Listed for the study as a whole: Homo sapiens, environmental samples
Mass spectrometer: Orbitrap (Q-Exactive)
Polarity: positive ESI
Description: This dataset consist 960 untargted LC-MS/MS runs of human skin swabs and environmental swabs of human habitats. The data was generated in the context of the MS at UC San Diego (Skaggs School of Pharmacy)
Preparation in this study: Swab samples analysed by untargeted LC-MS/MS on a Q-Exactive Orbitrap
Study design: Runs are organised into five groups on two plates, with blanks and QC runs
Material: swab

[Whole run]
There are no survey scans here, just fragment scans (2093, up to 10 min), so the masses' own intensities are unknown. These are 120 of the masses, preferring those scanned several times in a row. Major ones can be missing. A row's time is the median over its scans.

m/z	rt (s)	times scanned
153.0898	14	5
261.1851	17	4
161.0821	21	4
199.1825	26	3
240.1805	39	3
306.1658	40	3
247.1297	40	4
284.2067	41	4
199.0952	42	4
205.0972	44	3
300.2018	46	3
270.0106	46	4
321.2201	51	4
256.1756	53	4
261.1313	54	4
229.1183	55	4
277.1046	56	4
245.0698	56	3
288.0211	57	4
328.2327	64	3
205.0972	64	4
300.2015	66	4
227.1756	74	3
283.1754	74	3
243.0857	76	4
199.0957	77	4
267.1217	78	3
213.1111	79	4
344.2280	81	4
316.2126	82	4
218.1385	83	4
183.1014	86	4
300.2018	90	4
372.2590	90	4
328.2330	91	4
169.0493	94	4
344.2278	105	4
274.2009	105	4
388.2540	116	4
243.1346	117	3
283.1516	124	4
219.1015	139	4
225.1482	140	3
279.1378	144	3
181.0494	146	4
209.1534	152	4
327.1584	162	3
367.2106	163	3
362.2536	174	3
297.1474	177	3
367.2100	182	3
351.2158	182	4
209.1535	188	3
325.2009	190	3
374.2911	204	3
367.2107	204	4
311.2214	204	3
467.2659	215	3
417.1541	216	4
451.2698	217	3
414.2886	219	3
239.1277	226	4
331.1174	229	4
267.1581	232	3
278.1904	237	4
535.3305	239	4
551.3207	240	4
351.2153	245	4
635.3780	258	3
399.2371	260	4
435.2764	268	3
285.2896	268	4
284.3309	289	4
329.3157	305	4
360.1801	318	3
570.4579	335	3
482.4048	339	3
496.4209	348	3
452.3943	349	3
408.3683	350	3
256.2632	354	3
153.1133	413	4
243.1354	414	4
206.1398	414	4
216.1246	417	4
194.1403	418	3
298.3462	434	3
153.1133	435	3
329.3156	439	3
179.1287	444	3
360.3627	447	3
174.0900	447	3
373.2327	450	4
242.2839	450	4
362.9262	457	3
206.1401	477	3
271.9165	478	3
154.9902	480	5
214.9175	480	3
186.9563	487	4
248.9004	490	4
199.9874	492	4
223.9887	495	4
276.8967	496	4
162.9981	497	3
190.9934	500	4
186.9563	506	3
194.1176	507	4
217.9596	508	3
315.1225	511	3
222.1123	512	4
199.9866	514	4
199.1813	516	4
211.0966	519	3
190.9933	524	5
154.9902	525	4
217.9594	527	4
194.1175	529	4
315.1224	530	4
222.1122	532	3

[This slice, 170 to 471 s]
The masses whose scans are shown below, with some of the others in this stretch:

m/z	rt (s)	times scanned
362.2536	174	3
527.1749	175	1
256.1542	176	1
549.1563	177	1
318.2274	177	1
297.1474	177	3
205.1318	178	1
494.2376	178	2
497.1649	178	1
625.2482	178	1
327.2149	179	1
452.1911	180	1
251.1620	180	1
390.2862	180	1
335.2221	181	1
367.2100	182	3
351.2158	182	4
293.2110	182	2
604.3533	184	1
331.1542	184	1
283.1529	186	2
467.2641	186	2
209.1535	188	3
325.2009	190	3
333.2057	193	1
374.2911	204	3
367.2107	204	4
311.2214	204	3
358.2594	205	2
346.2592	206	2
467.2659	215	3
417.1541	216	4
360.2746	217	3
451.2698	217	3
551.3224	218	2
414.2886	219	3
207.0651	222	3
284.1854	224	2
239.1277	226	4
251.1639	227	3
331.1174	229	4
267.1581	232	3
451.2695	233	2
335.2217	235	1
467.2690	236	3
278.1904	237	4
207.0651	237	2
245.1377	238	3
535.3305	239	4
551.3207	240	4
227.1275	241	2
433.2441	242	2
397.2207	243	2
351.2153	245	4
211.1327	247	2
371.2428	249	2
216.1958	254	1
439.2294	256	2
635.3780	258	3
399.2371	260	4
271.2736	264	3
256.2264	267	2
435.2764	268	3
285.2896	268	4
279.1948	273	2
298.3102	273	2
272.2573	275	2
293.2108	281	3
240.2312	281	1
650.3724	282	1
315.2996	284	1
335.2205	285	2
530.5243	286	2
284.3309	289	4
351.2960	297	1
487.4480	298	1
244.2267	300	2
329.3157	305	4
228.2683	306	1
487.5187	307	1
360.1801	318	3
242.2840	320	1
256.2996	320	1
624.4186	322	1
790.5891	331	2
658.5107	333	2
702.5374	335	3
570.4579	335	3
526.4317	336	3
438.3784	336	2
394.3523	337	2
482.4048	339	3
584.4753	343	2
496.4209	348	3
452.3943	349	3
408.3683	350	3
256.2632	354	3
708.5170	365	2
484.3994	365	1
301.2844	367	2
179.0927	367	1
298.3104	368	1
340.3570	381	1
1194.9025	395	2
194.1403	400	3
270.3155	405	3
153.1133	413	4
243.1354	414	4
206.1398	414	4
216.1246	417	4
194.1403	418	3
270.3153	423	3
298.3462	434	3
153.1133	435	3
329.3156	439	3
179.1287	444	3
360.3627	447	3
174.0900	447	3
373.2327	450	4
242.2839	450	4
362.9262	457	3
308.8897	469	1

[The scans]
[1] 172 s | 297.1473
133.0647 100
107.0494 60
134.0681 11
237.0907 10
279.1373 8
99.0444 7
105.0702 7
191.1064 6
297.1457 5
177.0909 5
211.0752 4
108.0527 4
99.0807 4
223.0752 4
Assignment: The ion is C19H21O3+. Confidence 1.00.
Peak formulas, by exact mass:
297.1457: precursor
279.1373: C19H19O2+ (loss of H2O)
237.0907: C16H13O2+ (loss of C3H8O)
211.0752: C14H11O2+ (loss of C5H10O)
191.1064: C12H15O2+
177.0909: C11H13O2+
133.0647: C9H9O+
107.0494: C7H7O+
105.0702: C8H9+
99.0807: C6H11O+
99.0444: C5H7O2+

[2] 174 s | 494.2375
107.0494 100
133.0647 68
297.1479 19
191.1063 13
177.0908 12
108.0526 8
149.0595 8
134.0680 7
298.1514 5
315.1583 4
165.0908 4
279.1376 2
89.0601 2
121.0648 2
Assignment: Neutral formula C25H32O9 ([M+NH4]+); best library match 1,7-bis(4-hydroxyphenyl)-5-[(2R,3R,4S,5S,6R)-3,4,5-trihydroxy-6-(hydroxymethyl)oxan-2-yl]oxyheptan-3-one, SMILES O=C(CCc1ccc(O)cc1)CC(CCc1ccc(O)cc1)OC1OC(CO)C(O)C(O)C1O. Isomers are not excluded. Class: Phenylpropanoids and polyketides / Diarylheptanoids.
Peak formulas, by exact mass:
315.1583: C19H23O4+
297.1479: C19H21O3+
191.1063: C12H15O2+
177.0908: C11H13O2+
165.0908: C10H13O2+
149.0595: C9H9O2+
133.0647: C9H9O+
121.0648: C8H9O+
107.0494: C7H7O+

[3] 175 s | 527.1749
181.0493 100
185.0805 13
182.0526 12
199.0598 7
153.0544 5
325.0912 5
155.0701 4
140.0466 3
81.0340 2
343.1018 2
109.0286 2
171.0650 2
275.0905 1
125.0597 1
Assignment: [M+H]+ of C24H30O13; a weak lead is COc1cc(C(=O)OCC2OC(Oc3cc(OC)c(OC)c(OC)c3)C(O)C(O)C2O)cc(OC)c1O or something close to it. Confidence 0.53. Likely class: Tannins.
Candidates for C24H30O13 [M+H]+, with the chance of each:
12% COc1cc(C(=O)OCC2OC(Oc3cc(OC)c(OC)c(OC)c3)C(O)C(O)C2O)cc(OC)c1O
4% COc1cc(OC)c(OC2OC(COC(=O)c3cc(OC)c(O)c(OC)c3)C(O)C(O)C2O)c(OC)c1 (in silico)
84% something else
Peak formulas, by exact mass:
325.0912: C15H17O8+
199.0598: C9H11O5+
185.0805: C9H13O4+
181.0493: C9H9O4+
155.0701: C8H11O3+
153.0544: C8H9O3+

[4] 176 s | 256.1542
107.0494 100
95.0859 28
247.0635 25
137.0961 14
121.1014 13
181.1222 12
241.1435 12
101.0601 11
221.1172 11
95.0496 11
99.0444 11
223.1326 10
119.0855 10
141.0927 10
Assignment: Ion C13H22NO4+, likely [M+NH4]+ of C13H18O4; structure open. Confidence 0.83.
Peak formulas, by exact mass:
221.1172: C13H17O3+ (loss of H2O + NH3)
181.1222: C11H17O2+ (loss of C2H5NO2)
137.0961: C9H13O+
121.1014: C9H13+
119.0855: C9H11+
107.0494: C7H7O+
101.0601: C5H9O2+
99.0444: C5H7O2+
95.0859: C7H11+
95.0496: C6H7O+

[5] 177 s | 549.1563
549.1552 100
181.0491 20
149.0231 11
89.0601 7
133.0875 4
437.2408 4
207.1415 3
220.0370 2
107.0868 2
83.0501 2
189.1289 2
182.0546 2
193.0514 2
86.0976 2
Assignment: Appears at about the same time as scan 3, and the two masses fit one molecule, C24H30O13, as [M+H]+ there and [M+Na]+ here. [M+Na]+ of C24H30O13; a weak lead is COc1cc(C(=O)OCC2OC(Oc3cc(OC)c(OC)c(OC)c3)C(O)C(O)C2O)cc(OC)c1O or something close to it. Confidence 0.52. Likely class: Tannins. This scan alone may not settle the call.
Candidates for C24H30O13 [M+Na]+, with the chance of each:
17% COc1cc(C(=O)OCC2OC(Oc3cc(OC)c(OC)c(OC)c3)C(O)C(O)C2O)cc(OC)c1O
83% something else
Peak formulas, by exact mass:
549.1552: precursor
220.0370: C11H8O5+•
181.0491: C9H9O4+
149.0231: C8H5O3+
89.0601: C4H9O2+
83.0501: C5H7O+

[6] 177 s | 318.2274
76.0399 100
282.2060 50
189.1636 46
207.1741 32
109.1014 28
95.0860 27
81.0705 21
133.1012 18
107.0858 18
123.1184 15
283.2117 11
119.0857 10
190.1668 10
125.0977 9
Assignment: Ion C16H32NO5+, likely [M+H]+ of C16H31NO5; structure open. Confidence 0.97. Likely class: Carboxylic acids and derivatives.
Peak formulas, by exact mass:
282.2060: C16H28NO3+ (loss of 2 H2O)
207.1741: C14H23O+
189.1636: C14H21+
133.1012: C10H13+
119.0857: C9H11+
109.1014: C8H13+
107.0858: C8H11+
95.0860: C7H11+
81.0705: C6H9+
76.0399: C2H6NO2+

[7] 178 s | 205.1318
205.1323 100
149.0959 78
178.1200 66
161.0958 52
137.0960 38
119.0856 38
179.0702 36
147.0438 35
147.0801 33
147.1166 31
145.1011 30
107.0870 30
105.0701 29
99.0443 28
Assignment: Best ion formula, uncertain: C10H18N2NaO+. This scan alone may not settle the call.

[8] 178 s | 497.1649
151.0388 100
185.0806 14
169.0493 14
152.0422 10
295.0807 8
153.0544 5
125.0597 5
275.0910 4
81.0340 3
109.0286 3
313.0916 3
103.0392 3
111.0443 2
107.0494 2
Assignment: The ion is C23H29O12+. Confidence 1.00. Likely class: Tannins.
Peak formulas, by exact mass:
295.0807: C14H15O7+
185.0806: C9H13O4+
169.0493: C8H9O4+
153.0544: C8H9O3+
151.0388: C8H7O3+
125.0597: C7H9O2+

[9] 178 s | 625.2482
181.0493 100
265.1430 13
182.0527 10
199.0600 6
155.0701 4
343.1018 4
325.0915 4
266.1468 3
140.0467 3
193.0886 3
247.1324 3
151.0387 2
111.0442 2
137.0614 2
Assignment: [M+H]+ of C30H40O14; a weak lead is COc1cc(C(=O)OCC2OC(OC3CC4(C)COC(C)(C3)C4(O)C=CC(C)=CC(=O)O)C(O)C(O)C2O)cc(OC)c1O or something close to it. Confidence 0.64.
Peak formulas, by exact mass:
343.1018: C15H19O9+
325.0915: C15H17O8+
265.1430: C15H21O4+
199.0600: C9H11O5+
181.0493: C9H9O4+
155.0701: C8H11O3+

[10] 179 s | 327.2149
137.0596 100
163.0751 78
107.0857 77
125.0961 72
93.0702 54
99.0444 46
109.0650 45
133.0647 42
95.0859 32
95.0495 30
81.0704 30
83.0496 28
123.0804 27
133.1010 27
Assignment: Ion C18H31O5+, likely [M+H]+ of C18H30O5; structure open. Confidence 0.95.
Peak formulas, by exact mass:
163.0751: C10H11O2+
137.0596: C8H9O2+
133.1010: C10H13+
133.0647: C9H9O+
125.0961: C8H13O+
123.0804: C8H11O+
109.0650: C7H9O+
107.0857: C8H11+
99.0444: C5H7O2+
95.0859: C7H11+
95.0495: C6H7O+
93.0702: C7H9+
83.0496: C5H7O+
81.0704: C6H9+

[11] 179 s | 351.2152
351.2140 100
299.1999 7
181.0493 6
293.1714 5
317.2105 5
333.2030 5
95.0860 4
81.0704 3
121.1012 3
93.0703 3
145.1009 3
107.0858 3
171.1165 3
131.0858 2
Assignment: Fragments with one fitting formula: 171.1165 C13H15+, 145.1009 C11H13+, 131.0858 C10H11+, 121.1012 C9H13+, 107.0858 C8H11+, 95.0860 C7H11+, 93.0703 C7H9+, 81.0704 C6H9+. No confident formula. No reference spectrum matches.

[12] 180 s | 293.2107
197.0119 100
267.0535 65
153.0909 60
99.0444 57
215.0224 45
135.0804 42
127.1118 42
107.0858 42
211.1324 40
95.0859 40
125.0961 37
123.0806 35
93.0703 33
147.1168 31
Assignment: Ion C18H29O3+, likely [M+H]+ of C18H28O3; structure open. Confidence 0.92.
Peak formulas, by exact mass:
211.1324: C12H19O3+ (loss of C6H10)
153.0909: C9H13O2+
147.1168: C11H15+
135.0804: C9H11O+
127.1118: C8H15O+
125.0961: C8H13O+
123.0806: C8H11O+
107.0858: C8H11+
99.0444: C5H7O2+
95.0859: C7H11+
93.0703: C7H9+

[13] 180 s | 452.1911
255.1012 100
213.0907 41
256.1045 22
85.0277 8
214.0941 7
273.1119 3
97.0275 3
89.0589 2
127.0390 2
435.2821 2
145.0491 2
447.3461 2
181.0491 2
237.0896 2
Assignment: Best ion formula, uncertain: C22H30NO9+. This ion alone may not settle the call. Confidence 0.75.
Peak formulas, by exact mass:
255.1012: C16H15O3+
213.0907: C14H13O2+
85.0277: C4H5O2+

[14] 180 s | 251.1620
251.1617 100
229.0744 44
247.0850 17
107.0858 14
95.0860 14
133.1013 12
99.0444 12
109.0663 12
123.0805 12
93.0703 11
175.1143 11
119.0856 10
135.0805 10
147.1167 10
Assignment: Fragments with one fitting formula: 147.1167 C11H15+, 99.0444 C5H7O2+, 95.0860 C7H11+. No confident formula. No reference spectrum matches.

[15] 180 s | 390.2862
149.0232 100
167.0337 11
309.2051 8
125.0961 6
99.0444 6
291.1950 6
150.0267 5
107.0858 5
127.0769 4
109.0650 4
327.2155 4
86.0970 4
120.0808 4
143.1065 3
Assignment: Fragments with one fitting formula: 125.0961 C8H13O+, 99.0444 C5H7O2+. No confident formula. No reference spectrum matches.

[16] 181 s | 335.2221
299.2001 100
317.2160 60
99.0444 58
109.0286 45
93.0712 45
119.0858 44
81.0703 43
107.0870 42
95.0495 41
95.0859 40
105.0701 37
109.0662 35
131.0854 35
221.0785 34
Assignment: The ion is C20H31O4+. Confidence 1.00.
Peak formulas, by exact mass:
299.2001: C20H27O2+ (loss of 2 H2O)
131.0854: C10H11+
119.0858: C9H11+
109.0286: C6H5O2+
105.0701: C8H9+
99.0444: C5H7O2+
95.0859: C7H11+
95.0495: C6H7O+
81.0703: C6H9+

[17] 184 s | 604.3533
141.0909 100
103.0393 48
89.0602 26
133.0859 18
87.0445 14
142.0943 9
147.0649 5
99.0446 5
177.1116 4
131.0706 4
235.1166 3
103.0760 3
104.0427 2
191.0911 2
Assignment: Ion C26H54NO14+, likely [M+NH4]+ of C26H50O14; structure open. Confidence 0.98.
Peak formulas, by exact mass:
177.1116: C8H17O4+
147.0649: C6H11O4+
141.0909: C8H13O2+
133.0859: C6H13O3+
103.0393: C4H7O3+
99.0446: C5H7O2+
89.0602: C4H9O2+
87.0445: C4H7O2+

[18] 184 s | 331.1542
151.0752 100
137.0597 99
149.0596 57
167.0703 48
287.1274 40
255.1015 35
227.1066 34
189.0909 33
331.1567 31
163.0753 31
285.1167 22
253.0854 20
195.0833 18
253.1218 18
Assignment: The ion is C19H23O5+. Confidence 0.93.
Peak formulas, by exact mass:
331.1567: precursor
287.1274: C17H19O4+ (loss of C2H4O)
255.1015: C16H15O3+ (loss of C3H8O2)
253.1218: C17H17O2+ (loss of C2H6O3)
253.0854: C16H13O3+
227.1066: C15H15O2+
189.0909: C12H13O2+
167.0703: C9H11O3+
163.0753: C10H11O2+
151.0752: C9H11O2+
149.0596: C9H9O2+
137.0597: C8H9O2+

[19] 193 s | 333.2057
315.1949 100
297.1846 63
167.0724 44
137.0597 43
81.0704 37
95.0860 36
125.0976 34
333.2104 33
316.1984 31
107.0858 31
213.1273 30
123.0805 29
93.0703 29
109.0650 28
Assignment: The ion is C20H29O4+. Confidence 1.00.
Peak formulas, by exact mass:
315.1949: C20H27O3+ (loss of H2O)
297.1846: C20H25O2+ (loss of 2 H2O)
213.1273: C15H17O+
137.0597: C8H9O2+
123.0805: C8H11O+
109.0650: C7H9O+
107.0858: C8H11+
95.0860: C7H11+
93.0703: C7H9+
81.0704: C6H9+

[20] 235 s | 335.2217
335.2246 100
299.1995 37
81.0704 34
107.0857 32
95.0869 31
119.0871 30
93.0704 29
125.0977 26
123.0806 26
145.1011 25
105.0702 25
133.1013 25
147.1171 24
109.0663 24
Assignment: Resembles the [M+H]+ spectrum of Verrucarol (CC1=CC2OC3CC(O)C(C)(C2(CO)CC1)C31CO1, m/z 267.1591); the precursor differs by +C5H8. 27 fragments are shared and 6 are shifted. So [M+H]+ of C20H30O4. Treat the relationship as a lead only.
Peak formulas, by exact mass:
335.2246: precursor
299.1995: C20H27O2+ (loss of 2 H2O)
147.1171: C11H15+
145.1011: C11H13+
133.1013: C10H13+
123.0806: C8H11O+
107.0857: C8H11+
105.0702: C8H9+
93.0704: C7H9+
81.0704: C6H9+

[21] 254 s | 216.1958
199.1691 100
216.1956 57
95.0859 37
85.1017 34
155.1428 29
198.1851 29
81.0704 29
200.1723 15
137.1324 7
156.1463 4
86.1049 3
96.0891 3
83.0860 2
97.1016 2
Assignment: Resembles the [M+H]+ spectrum of Myristoyl Ethanolamide (CCCCCCCCCCCCCC(=O)NCCO, m/z 272.2584); the precursor differs by -C4H8. 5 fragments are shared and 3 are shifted. Formula C12H25NO2, [M+H]+. The link is tentative.
Peak formulas, by exact mass:
216.1956: precursor
199.1691: C12H23O2+ (loss of NH3)
198.1851: C12H24NO+ (loss of H2O)
155.1428: C10H19O+ (loss of C2H7NO)
97.1016: C7H13+
95.0859: C7H11+
85.1017: C6H13+
83.0860: C6H11+
81.0704: C6H9+

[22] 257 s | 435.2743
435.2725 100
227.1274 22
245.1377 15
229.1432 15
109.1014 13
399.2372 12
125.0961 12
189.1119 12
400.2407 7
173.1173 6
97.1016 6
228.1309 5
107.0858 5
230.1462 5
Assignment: Precursor ion composition C25H39O6+; no structure assigned.
Peak formulas, by exact mass:
435.2725: precursor
245.1377: C12H21O5+
229.1432: C12H21O4+
227.1274: C12H19O4+
189.1119: C9H17O4+
173.1173: C9H17O3+
125.0961: C8H13O+
109.1014: C8H13+
107.0858: C8H11+
97.1016: C7H13+

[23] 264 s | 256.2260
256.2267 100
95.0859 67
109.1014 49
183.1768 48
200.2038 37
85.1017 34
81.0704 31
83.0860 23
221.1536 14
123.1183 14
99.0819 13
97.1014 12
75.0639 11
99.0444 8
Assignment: The ion is C15H30NO2+. Confidence 0.96.
Peak formulas, by exact mass:
256.2267: precursor
109.1014: C8H13+
99.0444: C5H7O2+
97.1014: C7H13+
95.0859: C7H11+
85.1017: C6H13+
83.0860: C6H11+
81.0704: C6H9+

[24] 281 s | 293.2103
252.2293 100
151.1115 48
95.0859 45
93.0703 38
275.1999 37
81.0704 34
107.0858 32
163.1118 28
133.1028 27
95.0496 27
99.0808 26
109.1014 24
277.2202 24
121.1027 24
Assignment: The ion is C18H29O3+. Confidence 1.00.
Peak formulas, by exact mass:
275.1999: C18H27O2+ (loss of H2O)
163.1118: C11H15O+
151.1115: C10H15O+
109.1014: C8H13+
107.0858: C8H11+
99.0808: C6H11O+
95.0859: C7H11+
95.0496: C6H7O+
93.0703: C7H9+
81.0704: C6H9+

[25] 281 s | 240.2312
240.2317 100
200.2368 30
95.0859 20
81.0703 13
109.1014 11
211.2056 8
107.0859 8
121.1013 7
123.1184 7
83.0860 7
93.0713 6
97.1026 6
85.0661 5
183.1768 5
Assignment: Best ion formula, uncertain: C15H30NO+. Confidence 0.88.
Peak formulas, by exact mass:
240.2317: precursor
211.2056: C14H27O+ (loss of CH3N)
121.1013: C9H13+
109.1014: C8H13+
107.0859: C8H11+
95.0859: C7H11+
83.0860: C6H11+
81.0703: C6H9+

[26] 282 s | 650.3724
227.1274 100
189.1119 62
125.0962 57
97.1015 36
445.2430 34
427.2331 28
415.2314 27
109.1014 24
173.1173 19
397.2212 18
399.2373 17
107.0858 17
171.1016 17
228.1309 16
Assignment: Best ion formula, uncertain: C31H56NO13+.
Peak formulas, by exact mass:
445.2430: C22H37O9+
427.2331: C22H35O8+
415.2314: C21H35O8+
399.2373: C21H35O7+
397.2212: C21H33O7+
227.1274: C12H19O4+
189.1119: C9H17O4+
173.1173: C9H17O3+
171.1016: C9H15O3+
125.0962: C8H13O+
109.1014: C8H13+
107.0858: C8H11+
97.1015: C7H13+

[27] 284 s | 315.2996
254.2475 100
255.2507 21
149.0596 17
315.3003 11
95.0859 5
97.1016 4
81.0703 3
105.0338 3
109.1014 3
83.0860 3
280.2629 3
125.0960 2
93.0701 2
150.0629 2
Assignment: Ion C18H39N2O2+, likely [M+H]+ of C18H38N2O2; structure open. Confidence 0.98.
Peak formulas, by exact mass:
315.3003: precursor
254.2475: C16H32NO+ (loss of C2H7NO)
95.0859: C7H11+

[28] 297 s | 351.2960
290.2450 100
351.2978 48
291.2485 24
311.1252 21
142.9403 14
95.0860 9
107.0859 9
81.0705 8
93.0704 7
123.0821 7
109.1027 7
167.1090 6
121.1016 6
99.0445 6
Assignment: Fragments with one fitting formula: 121.1016 C9H13+, 107.0859 C8H11+, 99.0445 C5H7O2+, 95.0860 C7H11+, 93.0704 C7H9+, 81.0705 C6H9+. No confident formula. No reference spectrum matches.

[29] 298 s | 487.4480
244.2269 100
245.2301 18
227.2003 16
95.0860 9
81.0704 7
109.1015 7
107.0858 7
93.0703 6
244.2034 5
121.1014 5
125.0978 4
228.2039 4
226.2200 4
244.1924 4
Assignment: The ion is C28H59N2O4+. Confidence 0.94.
Peak formulas, by exact mass:
244.2269: C14H30NO2+
227.2003: C14H27O2+
121.1014: C9H13+
109.1015: C8H13+
107.0858: C8H11+
95.0860: C7H11+
93.0703: C7H9+
81.0704: C6H9+

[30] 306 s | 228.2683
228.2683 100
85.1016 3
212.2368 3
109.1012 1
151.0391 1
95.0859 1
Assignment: The ion is C15H34N+. Confidence 0.99. Likely class: Organonitrogen compounds.
Peak formulas, by exact mass:
228.2683: precursor
212.2368: C14H30N+ (loss of CH4)
85.1016: C6H13+

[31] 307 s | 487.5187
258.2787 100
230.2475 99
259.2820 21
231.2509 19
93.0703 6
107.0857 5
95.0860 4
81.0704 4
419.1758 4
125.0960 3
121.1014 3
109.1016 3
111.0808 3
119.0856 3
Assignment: Fragments with one fitting formula: 107.0857 C8H11+, 93.0703 C7H9+. No confident formula. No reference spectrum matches.

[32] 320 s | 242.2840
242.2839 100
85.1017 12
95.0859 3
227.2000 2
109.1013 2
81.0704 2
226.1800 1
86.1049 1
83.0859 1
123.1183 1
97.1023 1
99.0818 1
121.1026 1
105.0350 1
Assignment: The ion is C16H36N+. Confidence 1.00.
Candidates for C16H35N [M+H]+, with the chance of each:
21% Hexadecylamine, CCCCCCCCCCCCCCCCN
79% something else
Peak formulas, by exact mass:
242.2839: precursor
85.1017: C6H13+
83.0859: C6H11+

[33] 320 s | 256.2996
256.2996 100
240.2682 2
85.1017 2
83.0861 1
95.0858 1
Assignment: The ion is C17H38N+. Confidence 0.99. Likely class: Organonitrogen compounds.
Peak formulas, by exact mass:
256.2996: precursor
240.2682: C16H34N+ (loss of CH4)
85.1017: C6H13+
83.0861: C6H11+

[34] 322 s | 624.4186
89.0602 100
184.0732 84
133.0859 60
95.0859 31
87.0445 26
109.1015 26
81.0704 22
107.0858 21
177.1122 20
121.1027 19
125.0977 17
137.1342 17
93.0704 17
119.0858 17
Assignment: Fragments with one fitting formula: 133.0859 C6H13O3+, 119.0858 C9H11+, 109.1015 C8H13+, 107.0858 C8H11+, 95.0859 C7H11+, 93.0704 C7H9+, 89.0602 C4H9O2+, 87.0445 C4H7O2+, 81.0704 C6H9+. Commonly read as 133.0859 (polyethylene glycol unit), 89.0602 (polyethylene glycol unit), though other structures fit. No confident formula. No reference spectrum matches.

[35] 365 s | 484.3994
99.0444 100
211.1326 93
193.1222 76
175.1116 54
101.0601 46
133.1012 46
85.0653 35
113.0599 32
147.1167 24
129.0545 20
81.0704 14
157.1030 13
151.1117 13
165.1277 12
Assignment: Ion C28H54NO5+, likely [M+NH4]+ of C28H50O5; structure open. Confidence 0.95.
Peak formulas, by exact mass:
211.1326: C12H19O3+
193.1222: C12H17O2+
175.1116: C12H15O+
165.1277: C11H17O+
151.1117: C10H15O+
147.1167: C11H15+
133.1012: C10H13+
129.0545: C6H9O3+
113.0599: C6H9O2+
101.0601: C5H9O2+
99.0444: C5H7O2+
85.0653: C5H9O+
81.0704: C6H9+

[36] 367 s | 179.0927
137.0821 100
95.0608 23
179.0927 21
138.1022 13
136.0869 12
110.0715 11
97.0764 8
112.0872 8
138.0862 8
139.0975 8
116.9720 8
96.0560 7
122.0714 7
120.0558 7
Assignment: Ion C8H11N4O+, likely [M+H]+ of C8H10N4O; structure open. Confidence 0.84.
Peak formulas, by exact mass:
179.0927: precursor
137.0821: C6H9N4+ (loss of C2H2O)
136.0869: C7H10N3+ (loss of HNCO)
122.0714: C6H8N3+ (loss of C2H3NO)
120.0558: C6H6N3+ (loss of C2H5NO)
112.0872: C5H10N3+ (loss of C3HNO)
110.0715: C5H8N3+ (loss of C3H3NO)
97.0764: C5H9N2+ (loss of C3H2N2O)
96.0560: C4H6N3+ (loss of C4H5NO)
95.0608: C5H7N2+ (loss of C3H4N2O)

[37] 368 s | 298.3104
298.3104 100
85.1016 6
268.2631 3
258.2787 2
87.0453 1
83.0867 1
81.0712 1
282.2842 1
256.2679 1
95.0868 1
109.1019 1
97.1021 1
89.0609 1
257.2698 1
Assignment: The ion is C19H40NO+. Confidence 1.00.
Peak formulas, by exact mass:
298.3104: precursor
268.2631: C17H34NO+ (loss of C2H6)
258.2787: C16H36NO+ (loss of C3H4)
109.1019: C8H13+
97.1021: C7H13+
85.1016: C6H13+

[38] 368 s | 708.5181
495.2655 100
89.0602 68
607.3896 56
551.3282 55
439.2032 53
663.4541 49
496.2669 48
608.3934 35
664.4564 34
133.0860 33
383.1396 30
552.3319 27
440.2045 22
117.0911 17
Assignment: Fragments with one fitting formula: 133.0860 C6H13O3+, 117.0911 C6H13O2+, 89.0602 C4H9O2+. Commonly read as 133.0860 (polyethylene glycol unit), 89.0602 (polyethylene glycol unit), though other structures fit. No confident formula. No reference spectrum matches.

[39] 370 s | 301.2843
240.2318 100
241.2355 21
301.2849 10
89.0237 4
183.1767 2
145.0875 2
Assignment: [M+H]+ of C17H36N2O2; a weak lead is lauramidopropyl dimethylamine oxide, CCCCCCCCCCCC(=O)NCCC[N+](C)(C)[O-] or something close to it. Confidence 0.52. Likely class: Fatty Acyls.
Candidates for C17H36N2O2 [M+H]+, with the chance of each:
36% lauramidopropyl dimethylamine oxide, CCCCCCCCCCCC(=O)NCCC[N+](C)(C)[O-]
64% something else
Peak formulas, by exact mass:
301.2849: precursor
240.2318: C15H30NO+ (loss of C2H7NO)

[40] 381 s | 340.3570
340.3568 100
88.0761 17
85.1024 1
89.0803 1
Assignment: The ion is C22H46NO+. Confidence 0.94.
Candidates for C22H45NO [M+H]+, with the chance of each:
26% Docosanamide, CCCCCCCCCCCCCCCCCCCCCC(N)=O
5% 4-octadecylmorpholine, CCCCCCCCCCCCCCCCCCN1CCOCC1
3% 4-(16-methylheptadecyl)morpholine, CC(C)CCCCCCCCCCCCCCCN1CCOCC1
66% something else
Peak formulas, by exact mass:
340.3568: precursor
88.0761: C4H10NO+

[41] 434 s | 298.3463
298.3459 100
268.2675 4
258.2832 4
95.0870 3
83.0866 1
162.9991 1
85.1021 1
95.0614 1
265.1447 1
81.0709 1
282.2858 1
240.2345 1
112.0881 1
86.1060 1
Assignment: Best ion formula, uncertain: C20H44N+. This scan alone may not settle the call.

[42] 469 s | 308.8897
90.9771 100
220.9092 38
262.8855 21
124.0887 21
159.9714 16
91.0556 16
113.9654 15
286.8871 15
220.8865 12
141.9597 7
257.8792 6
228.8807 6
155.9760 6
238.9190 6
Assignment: Reads as inorganic or metal-containing ion. Confidence 0.80.

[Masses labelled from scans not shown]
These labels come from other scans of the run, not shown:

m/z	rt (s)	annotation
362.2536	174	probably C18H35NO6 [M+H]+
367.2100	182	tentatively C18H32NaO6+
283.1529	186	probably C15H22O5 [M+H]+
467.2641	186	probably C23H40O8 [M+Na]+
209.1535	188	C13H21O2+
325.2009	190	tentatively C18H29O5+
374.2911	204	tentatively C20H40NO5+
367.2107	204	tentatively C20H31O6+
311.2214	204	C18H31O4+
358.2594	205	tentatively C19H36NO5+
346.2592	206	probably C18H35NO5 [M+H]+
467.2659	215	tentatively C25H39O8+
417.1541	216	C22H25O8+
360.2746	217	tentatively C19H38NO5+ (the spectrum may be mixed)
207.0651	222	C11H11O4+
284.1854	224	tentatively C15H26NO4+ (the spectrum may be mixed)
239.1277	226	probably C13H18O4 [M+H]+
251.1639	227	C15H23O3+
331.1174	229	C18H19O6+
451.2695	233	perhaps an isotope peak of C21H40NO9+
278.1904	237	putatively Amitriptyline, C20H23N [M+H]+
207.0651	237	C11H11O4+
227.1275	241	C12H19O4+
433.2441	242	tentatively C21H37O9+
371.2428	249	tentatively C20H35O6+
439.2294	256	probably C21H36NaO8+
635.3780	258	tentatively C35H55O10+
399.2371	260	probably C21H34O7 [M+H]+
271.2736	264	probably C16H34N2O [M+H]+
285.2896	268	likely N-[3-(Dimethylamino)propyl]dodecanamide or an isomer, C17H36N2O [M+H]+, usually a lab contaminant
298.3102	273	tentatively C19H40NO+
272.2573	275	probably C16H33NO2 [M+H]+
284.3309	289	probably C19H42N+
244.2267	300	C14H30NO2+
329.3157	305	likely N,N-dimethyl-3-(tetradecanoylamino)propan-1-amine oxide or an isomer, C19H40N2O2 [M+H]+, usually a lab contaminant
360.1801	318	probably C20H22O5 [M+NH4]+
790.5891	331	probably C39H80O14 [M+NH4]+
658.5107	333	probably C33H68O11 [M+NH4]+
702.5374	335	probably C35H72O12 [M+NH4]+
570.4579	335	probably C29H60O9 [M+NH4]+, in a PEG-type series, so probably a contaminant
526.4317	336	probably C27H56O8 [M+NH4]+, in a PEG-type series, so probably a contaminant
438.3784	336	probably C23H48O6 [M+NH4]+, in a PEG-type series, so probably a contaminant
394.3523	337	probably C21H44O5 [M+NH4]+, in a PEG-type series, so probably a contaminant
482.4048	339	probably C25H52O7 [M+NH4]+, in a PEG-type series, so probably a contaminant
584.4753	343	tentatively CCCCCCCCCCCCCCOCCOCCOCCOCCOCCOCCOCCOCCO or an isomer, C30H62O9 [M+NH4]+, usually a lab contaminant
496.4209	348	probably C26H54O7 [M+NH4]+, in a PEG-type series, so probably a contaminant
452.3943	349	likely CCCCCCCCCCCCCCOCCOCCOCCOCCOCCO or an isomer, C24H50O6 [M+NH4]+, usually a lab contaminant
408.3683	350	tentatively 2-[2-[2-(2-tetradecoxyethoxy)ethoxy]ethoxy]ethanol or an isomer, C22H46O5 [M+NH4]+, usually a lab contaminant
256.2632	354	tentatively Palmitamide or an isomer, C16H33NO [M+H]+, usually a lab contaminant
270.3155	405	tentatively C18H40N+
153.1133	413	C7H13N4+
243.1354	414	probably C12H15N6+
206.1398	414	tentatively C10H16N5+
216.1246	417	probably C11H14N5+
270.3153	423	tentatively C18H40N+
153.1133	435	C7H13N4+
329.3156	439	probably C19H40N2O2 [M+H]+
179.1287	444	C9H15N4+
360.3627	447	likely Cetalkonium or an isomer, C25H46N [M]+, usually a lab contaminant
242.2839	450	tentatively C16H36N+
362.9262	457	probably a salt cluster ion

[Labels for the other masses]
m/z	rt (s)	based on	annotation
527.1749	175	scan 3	tentatively COc1cc(C(=O)OCC2OC(Oc3cc(OC)c(OC)c(OC)c3)C(O)C(O)C2O)cc(OC)c1O or an isomer, C24H30O13 [M+H]+
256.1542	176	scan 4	probably C13H18O4 [M+NH4]+
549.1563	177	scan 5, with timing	probably [M+Na]+ of the molecule that gives 527.1749 (C24H30O13)
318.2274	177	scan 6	probably C16H31NO5 [M+H]+
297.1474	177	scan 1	C19H21O3+
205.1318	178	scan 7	tentatively C10H18N2NaO+
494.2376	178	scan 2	putatively 1,7-bis(4-hydroxyphenyl)-5-[(2R,3R,4S,5S,6R)-3,4,5-trihydroxy-6-(hydroxymethyl)oxan-2-yl]oxyheptan-3-one or an isomer, C25H32O9 [M+NH4]+
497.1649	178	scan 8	C23H29O12+
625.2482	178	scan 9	tentatively COc1cc(C(=O)OCC2OC(OC3CC4(C)COC(C)(C3)C4(O)C=CC(C)=CC(=O)O)C(O)C(O)C2O)cc(OC)c1O or an isomer, C30H40O14 [M+H]+
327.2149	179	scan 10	probably C18H30O5 [M+H]+
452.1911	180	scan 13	tentatively C22H30NO9+
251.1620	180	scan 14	unlabelled
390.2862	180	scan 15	unlabelled
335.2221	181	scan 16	C20H31O4+
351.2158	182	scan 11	unlabelled
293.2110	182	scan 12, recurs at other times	probably C18H28O3 [M+H]+ (perhaps background, or a peak's tail)
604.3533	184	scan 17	probably C26H50O14 [M+NH4]+
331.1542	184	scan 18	C19H23O5+
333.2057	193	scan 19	C20H29O4+
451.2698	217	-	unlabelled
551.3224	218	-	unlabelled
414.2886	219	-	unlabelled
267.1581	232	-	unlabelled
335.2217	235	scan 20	probably C20H30O4 [M+H]+
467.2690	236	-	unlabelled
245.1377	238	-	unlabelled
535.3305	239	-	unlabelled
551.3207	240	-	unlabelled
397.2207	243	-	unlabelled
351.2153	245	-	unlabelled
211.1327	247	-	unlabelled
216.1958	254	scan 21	probably C12H25NO2 [M+H]+
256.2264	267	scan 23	C15H30NO2+
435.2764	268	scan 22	C25H39O6+
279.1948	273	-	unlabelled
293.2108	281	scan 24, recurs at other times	C18H29O3+ (perhaps background, or a peak's tail)
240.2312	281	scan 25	tentatively C15H30NO+
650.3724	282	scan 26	tentatively C31H56NO13+
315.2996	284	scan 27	probably C18H38N2O2 [M+H]+
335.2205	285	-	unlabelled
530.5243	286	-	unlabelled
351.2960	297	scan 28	unlabelled
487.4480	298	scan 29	C28H59N2O4+
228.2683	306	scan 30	C15H34N+
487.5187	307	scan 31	unlabelled
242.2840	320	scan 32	C16H36N+
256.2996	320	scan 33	C17H38N+
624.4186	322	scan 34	unlabelled
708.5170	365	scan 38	unlabelled
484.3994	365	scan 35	probably C28H50O5 [M+NH4]+
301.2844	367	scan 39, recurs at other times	tentatively lauramidopropyl dimethylamine oxide or an isomer, C17H36N2O2 [M+H]+, usually a lab contaminant (perhaps background, or a peak's tail)
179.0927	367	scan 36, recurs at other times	probably C8H10N4O [M+H]+ (perhaps background, or a peak's tail)
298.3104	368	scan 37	C19H40NO+
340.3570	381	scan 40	C22H46NO+
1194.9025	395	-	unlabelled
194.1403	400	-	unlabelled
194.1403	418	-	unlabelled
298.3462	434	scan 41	tentatively C20H44N+
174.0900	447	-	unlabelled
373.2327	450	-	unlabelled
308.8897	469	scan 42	probably an inorganic or metal-containing ion

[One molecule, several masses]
- At 175 s, 2 masses probably come from one molecule, tentatively COc1cc(C(=O)OCC2OC(Oc3cc(OC)c(OC)c(OC)c3)C(O)C(O)C2O)cc(OC)c1O or an isomer (C24H30O13): 527.1749 [M+H]+ and 549.1563 [M+Na]+.